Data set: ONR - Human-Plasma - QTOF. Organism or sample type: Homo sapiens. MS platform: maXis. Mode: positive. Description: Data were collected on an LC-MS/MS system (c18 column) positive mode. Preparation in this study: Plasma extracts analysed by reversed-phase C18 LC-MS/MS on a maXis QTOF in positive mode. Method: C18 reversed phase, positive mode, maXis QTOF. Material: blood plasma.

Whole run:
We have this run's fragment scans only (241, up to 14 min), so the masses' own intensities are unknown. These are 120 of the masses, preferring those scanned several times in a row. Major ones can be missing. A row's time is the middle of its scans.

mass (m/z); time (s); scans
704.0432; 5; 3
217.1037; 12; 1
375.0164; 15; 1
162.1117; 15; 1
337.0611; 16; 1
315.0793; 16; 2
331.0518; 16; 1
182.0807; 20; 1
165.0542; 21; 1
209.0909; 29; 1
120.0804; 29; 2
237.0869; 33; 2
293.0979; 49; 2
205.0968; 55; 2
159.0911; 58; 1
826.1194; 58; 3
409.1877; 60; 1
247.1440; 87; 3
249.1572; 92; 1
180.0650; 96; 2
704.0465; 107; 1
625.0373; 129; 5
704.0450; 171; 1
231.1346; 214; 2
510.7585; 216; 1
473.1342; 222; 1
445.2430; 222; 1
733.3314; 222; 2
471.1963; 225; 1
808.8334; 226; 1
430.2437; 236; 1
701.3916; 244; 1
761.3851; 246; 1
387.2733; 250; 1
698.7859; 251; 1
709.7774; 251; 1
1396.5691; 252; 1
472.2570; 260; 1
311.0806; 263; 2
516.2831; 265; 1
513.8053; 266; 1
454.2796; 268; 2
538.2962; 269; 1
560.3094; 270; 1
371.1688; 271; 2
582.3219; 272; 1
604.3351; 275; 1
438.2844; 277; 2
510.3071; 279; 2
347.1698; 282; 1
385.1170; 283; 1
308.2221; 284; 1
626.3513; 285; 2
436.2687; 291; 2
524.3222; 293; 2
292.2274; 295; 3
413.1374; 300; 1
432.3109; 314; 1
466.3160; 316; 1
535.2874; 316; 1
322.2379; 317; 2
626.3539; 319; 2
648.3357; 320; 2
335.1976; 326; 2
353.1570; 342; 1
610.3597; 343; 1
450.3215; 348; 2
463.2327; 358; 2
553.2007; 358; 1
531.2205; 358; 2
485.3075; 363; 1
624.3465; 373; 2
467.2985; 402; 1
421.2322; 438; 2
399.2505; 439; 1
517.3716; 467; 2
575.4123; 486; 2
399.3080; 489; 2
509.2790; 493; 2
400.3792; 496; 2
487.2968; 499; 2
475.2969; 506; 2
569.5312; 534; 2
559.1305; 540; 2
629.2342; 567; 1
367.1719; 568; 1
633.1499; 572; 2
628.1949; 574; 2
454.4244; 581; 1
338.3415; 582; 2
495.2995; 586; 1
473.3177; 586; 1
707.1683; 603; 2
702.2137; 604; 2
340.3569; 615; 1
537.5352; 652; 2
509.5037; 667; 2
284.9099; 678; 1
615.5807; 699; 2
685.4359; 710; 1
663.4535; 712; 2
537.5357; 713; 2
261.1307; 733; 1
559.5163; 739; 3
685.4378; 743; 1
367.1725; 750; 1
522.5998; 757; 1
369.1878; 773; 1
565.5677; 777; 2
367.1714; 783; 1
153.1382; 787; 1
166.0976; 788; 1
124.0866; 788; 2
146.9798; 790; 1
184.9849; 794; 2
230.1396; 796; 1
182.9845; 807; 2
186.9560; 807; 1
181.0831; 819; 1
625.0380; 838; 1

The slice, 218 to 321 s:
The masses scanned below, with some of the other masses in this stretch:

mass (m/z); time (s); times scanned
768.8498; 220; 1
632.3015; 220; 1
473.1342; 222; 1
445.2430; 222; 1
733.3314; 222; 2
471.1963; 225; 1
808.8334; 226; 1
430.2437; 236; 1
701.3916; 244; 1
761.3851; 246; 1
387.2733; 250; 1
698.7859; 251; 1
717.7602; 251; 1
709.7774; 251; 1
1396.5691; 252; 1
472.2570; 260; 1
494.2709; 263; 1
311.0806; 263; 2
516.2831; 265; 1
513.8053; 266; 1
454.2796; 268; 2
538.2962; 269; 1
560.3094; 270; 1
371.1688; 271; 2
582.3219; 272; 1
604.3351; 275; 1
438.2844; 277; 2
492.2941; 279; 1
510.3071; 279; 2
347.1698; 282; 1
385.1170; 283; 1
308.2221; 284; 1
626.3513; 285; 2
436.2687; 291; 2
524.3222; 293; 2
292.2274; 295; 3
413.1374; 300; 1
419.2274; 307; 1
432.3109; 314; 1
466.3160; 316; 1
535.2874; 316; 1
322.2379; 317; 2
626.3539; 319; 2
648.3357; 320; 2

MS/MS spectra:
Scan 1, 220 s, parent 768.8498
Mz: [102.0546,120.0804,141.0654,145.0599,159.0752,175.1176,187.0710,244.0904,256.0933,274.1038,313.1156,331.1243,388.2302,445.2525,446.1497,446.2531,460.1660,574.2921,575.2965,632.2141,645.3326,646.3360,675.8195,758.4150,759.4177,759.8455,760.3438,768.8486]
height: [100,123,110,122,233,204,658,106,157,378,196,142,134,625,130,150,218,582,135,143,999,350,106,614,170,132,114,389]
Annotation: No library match. Formula: undetermined. Small ions: 159.0752 C6H11N2O3+, 145.0599 C5H9N2O3+, 141.0654 C6H9N2O2+, 120.0804 C8H10N+, 102.0546 C4H8NO2+.

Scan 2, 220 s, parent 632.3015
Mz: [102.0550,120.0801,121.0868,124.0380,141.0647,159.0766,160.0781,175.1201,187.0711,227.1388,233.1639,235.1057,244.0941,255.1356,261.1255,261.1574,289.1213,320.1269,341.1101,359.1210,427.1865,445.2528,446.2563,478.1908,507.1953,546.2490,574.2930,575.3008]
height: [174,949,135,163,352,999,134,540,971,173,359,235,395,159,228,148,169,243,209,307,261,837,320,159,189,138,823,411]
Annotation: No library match. Formula: undetermined. Small ions: 141.0647 C6H9N2O2+, 120.0801 C8H10N+, 102.0550 C4H8NO2+. Commonly read as 120.0801 (phenylalanine immonium), though other structures fit.

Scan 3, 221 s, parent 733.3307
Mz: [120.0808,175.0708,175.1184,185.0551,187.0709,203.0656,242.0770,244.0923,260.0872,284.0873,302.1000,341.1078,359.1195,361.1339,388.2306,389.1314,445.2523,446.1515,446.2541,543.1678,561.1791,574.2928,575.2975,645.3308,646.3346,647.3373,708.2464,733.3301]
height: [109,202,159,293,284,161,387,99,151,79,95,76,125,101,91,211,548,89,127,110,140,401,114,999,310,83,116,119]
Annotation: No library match. Formula: undetermined. Small ions: 120.0808 C8H10N+.

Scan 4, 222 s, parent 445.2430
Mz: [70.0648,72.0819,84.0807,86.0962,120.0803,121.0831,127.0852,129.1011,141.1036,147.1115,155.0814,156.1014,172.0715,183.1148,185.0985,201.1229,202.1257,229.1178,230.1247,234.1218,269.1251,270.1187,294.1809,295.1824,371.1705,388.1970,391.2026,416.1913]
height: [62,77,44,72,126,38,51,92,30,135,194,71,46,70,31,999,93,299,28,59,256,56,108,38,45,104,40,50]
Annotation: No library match. Formula: undetermined. Small ions: 147.1115 C6H15N2O2+, 120.0803 C8H10N+, 86.0962 C5H12N+, 70.0648 C4H8N+.

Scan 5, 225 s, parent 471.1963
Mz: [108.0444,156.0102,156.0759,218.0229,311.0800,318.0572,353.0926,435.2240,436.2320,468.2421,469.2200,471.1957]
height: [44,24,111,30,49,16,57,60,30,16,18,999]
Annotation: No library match. Formula: undetermined. Small ions: 156.0759 C6H10N3O2+, 108.0444 C6H6NO+.

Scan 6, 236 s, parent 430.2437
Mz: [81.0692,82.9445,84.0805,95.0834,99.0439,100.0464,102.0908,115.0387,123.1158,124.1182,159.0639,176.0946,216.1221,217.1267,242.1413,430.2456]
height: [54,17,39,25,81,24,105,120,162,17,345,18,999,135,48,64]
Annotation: Likely COC(=O)CCC(=O)OCCN1C(C)(C)CC(OC(=O)CCC(=O)OC)CC1(C)C (C21H35NO8, [M+H]+). Likely class: Carboxylic acids and derivatives.
Ranked candidates for C21H35NO8 [M+H]+:
- COC(=O)CCC(=O)OCCN1C(C)(C)CC(OC(=O)CCC(=O)OC)CC1(C)C (0.78)
- other (0.22)
Peak formulas, by exact mass:
- 430.2456 precursor
- 216.1221 C10H18NO4+
- 159.0639 C7H11O4+ (piece *CCOC(=O)CCC(=O)OC)
- 123.1158 C9H15+
- 115.0387 C5H7O3+ (piece *C(=O)CCC(=O)OC)
- 102.0908 C5H12NO+
- 99.0439 C5H7O2+
- 81.0692 C6H9+

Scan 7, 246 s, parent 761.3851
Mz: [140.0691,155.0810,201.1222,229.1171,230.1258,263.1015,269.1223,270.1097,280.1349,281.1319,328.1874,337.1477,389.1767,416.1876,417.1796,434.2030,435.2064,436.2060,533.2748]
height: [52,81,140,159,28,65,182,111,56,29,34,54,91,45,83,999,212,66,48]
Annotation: Tentative composition C35H53N8O11+. Likely class: Carboxylic acids and derivatives.
Ranked candidates for C35H52N8O11 [M+H]+:
- CCC(C)C(NC(=O)C(N)CC(=O)O)C(=O)NC(C(=O)N1CCCC1C(=O)NCC(=O)NC(CC(N)=O)C(=O)NC(Cc1ccccc1)C(=O)O)C(C)C (in silico) (0.10)
- other (0.90)
Peak formulas, by exact mass:
- 280.1349 C7H18N7O5+
- 270.1097 C12H12N7O+
- 229.1171 C10H17N2O4+
- 201.1222 C9H17N2O3+
- 155.0810 C7H11N2O2+

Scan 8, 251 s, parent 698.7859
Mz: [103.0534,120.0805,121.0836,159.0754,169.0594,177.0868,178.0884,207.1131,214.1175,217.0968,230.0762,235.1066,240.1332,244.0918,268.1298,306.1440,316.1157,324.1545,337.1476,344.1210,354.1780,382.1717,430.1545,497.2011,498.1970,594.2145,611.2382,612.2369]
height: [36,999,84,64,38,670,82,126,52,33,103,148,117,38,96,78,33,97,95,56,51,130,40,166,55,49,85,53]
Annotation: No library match. Formula: undetermined. Small ions: 159.0754 C6H11N2O3+, 120.0805 C8H10N+. Commonly read as 120.0805 (phenylalanine immonium), though other structures fit.

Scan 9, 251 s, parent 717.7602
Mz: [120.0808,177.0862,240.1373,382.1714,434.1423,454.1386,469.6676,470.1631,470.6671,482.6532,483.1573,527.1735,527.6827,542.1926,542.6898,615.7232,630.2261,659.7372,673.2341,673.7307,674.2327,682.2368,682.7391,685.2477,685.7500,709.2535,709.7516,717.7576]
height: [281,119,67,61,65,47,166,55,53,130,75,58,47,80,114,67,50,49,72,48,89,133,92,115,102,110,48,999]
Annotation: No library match. Formula: undetermined. Small ions: 120.0808 C8H10N+. Commonly read as 120.0808 (phenylalanine immonium), though other structures fit.

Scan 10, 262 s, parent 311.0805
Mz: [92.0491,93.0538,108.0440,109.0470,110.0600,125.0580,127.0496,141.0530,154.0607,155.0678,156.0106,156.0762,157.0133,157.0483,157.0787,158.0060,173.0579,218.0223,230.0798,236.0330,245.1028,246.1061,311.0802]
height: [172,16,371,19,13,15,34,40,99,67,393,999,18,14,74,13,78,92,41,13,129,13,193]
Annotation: Likely Sulfadimethoxine, COc1cc(NS(=O)(=O)c2ccc(N)cc2)nc(OC)n1 (C12H14N4O4S, [M+H]+). Likely class: Benzene and substituted derivatives.
Ranked candidates for C12H14N4O4S [M+H]+:
- Sulfadimethoxine, COc1cc(NS(=O)(=O)c2ccc(N)cc2)nc(OC)n1 (0.79)
- sulphamoprine, COc1cc(OC)nc(NS(=O)(=O)c2ccc(N)cc2)n1 (0.09)
- Sulfadoxine, COc1ncnc(NS(=O)(=O)c2ccc(N)cc2)c1OC (0.05)
- other (0.07)
Peak formulas, by exact mass:
- 311.0802 precursor
- 245.1028 C12H13N4O2+ loss of H2O2S
- 218.0223 C6H8N3O4S+ (piece *S(=O)(=O)Nc1cc(OC)nc(OC)n1)
- 156.0762 C6H10N3O2+ (piece *Nc1cc(OC)nc(OC)n1)
- 156.0106 C6H6NO2S+ (piece *S(=O)(=O)c1ccc(N)cc1)
- 154.0607 C6H8N3O2+ (piece *Nc1cc(OC)nc(OC)n1)
- 108.0440 C6H6NO+
- 92.0491 C6H6N+ (piece *c1ccc(N)cc1)

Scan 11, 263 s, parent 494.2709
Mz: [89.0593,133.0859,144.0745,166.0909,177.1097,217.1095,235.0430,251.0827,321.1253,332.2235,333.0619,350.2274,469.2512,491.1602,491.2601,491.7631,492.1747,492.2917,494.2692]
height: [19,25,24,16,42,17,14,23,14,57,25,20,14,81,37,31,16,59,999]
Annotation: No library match. Formula: undetermined. Small ions: 133.0859 C6H13O3+, 89.0593 C4H9O2+. Commonly read as 133.0859 (polyethylene glycol unit), 89.0593 (polyethylene glycol unit), though other structures fit.

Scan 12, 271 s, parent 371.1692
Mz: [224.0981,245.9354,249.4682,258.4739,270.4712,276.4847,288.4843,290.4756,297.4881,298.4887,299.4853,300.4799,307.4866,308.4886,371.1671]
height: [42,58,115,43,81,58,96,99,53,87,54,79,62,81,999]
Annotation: Tentative composition C16H28NaO8+. This scan alone may not settle the call.

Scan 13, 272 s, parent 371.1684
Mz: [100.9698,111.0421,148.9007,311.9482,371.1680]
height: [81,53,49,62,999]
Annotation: Tentative composition C16H28NaO8+. This scan alone may not settle the call.

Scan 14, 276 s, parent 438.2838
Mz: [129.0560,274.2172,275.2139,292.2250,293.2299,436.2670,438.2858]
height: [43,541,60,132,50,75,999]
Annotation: Tentative composition C24H40NO6+.

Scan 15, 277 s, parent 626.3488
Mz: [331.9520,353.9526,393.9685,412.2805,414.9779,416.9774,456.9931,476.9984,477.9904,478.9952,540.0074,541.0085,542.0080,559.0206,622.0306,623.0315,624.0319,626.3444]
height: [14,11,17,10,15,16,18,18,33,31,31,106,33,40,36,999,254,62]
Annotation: Tentative composition C32H52NO11+. This scan alone may not settle the call. Much of the strong signal is not assigned to this ion.

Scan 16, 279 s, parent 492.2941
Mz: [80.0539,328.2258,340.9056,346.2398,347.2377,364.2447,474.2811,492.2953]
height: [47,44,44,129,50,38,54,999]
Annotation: Tentative composition C27H42NO7+. This scan alone may not settle the call.

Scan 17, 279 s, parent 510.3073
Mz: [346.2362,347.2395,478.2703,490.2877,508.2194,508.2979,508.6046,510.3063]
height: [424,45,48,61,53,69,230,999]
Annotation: Tentative composition C27H44NO8+.

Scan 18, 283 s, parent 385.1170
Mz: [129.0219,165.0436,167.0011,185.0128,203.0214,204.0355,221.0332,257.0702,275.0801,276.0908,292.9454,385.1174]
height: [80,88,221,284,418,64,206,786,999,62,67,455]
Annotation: Likely metal adduct ion.

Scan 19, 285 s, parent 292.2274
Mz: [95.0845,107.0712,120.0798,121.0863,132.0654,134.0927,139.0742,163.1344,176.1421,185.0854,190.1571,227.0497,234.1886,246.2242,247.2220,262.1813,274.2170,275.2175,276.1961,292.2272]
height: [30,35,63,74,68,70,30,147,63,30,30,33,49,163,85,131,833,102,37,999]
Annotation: Likely formula C18H29NO2 ([M+H]+, ion C18H30NO2+). This scan alone may not settle the call.
Peak formulas, by exact mass:
- 292.2272 precursor
- 276.1961 C17H26NO2+ loss of CH4
- 274.2170 C18H28NO+ loss of H2O
- 176.1421 C12H18N+ loss of C6H12O2
- 163.1344 C11H17N+•
- 120.0798 C8H10N+ loss of C10H20O2

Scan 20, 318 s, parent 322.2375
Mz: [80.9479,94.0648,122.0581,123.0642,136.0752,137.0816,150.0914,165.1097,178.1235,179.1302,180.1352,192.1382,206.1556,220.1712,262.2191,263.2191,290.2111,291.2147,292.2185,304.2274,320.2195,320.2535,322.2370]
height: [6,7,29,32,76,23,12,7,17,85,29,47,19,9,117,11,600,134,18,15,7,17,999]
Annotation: Likely formula C19H31NO3 ([M+H]+, ion C19H32NO3+). This scan alone may not settle the call.
Peak formulas, by exact mass:
- 322.2370 precursor
- 290.2111 C18H28NO2+ loss of CH4O
- 192.1382 C12H18NO+ loss of C7H14O2
- 179.1302 C11H17NO+•
- 136.0752 C8H10NO+ loss of C11H22O2

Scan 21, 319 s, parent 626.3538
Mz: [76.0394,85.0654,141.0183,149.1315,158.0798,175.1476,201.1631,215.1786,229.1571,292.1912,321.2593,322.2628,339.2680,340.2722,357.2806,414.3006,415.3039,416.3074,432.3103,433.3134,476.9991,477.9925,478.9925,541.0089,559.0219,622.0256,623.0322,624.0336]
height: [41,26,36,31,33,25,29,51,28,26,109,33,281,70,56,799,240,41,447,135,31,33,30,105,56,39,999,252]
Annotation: Likely formula C32H51NO11 ([M+H]+, ion C32H52NO11+).

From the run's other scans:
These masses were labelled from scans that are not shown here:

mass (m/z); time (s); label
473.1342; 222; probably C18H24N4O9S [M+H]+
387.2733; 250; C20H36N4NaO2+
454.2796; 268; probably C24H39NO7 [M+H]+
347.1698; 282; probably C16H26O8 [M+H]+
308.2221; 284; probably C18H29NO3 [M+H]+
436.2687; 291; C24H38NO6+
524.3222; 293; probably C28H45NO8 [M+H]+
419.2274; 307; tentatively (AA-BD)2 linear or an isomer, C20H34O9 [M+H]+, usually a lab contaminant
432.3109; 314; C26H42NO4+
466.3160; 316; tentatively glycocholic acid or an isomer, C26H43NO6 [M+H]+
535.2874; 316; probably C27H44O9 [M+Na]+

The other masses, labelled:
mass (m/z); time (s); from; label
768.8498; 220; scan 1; no label
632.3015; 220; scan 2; no label
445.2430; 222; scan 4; no label
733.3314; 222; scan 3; no label
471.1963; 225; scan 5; no label
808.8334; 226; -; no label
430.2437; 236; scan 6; likely COC(=O)CCC(=O)OCCN1C(C)(C)CC(OC(=O)CCC(=O)OC)CC1(C)C, C21H35NO8 [M+H]+, usually a lab contaminant
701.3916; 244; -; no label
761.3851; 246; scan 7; tentatively C35H53N8O11+
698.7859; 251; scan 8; no label
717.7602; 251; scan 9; no label
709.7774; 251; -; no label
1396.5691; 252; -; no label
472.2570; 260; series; likely an ethoxylated polymer, in a series 44.026 Da apart in neutral mass
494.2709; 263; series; likely an ethoxylated polymer, in a series 44.026 Da apart in neutral mass
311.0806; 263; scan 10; likely Sulfadimethoxine, C12H14N4O4S [M+H]+, often an added standard
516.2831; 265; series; likely an ethoxylated polymer, in a series 44.026 Da apart in neutral mass
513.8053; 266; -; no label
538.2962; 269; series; likely an ethoxylated polymer, in a series 44.026 Da apart in neutral mass
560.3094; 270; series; likely an ethoxylated polymer, in a series 44.026 Da apart in neutral mass
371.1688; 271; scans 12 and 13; tentatively C16H28NaO8+
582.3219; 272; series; likely an ethoxylated polymer, in a series 44.026 Da apart in neutral mass
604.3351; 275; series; likely an ethoxylated polymer, in a series 44.026 Da apart in neutral mass
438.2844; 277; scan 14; tentatively C24H40NO6+
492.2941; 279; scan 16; tentatively C27H42NO7+
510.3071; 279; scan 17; tentatively C27H44NO8+
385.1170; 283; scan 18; probably a metal adduct ion
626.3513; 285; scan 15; tentatively C32H52NO11+ (the spectrum may be mixed), in a PEG-type series, so probably a contaminant
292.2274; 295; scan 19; probably C18H29NO2 [M+H]+
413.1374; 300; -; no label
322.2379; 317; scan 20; probably C19H31NO3 [M+H]+
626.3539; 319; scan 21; probably C32H51NO11 [M+H]+
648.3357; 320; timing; probably [M+Na]+ of the molecule that gives 626.3539 (C32H51NO11)

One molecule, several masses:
- At 319 s, 2 masses probably come from one molecule, C32H51NO11: 626.3539 [M+H]+ and 648.3357 [M+Na]+.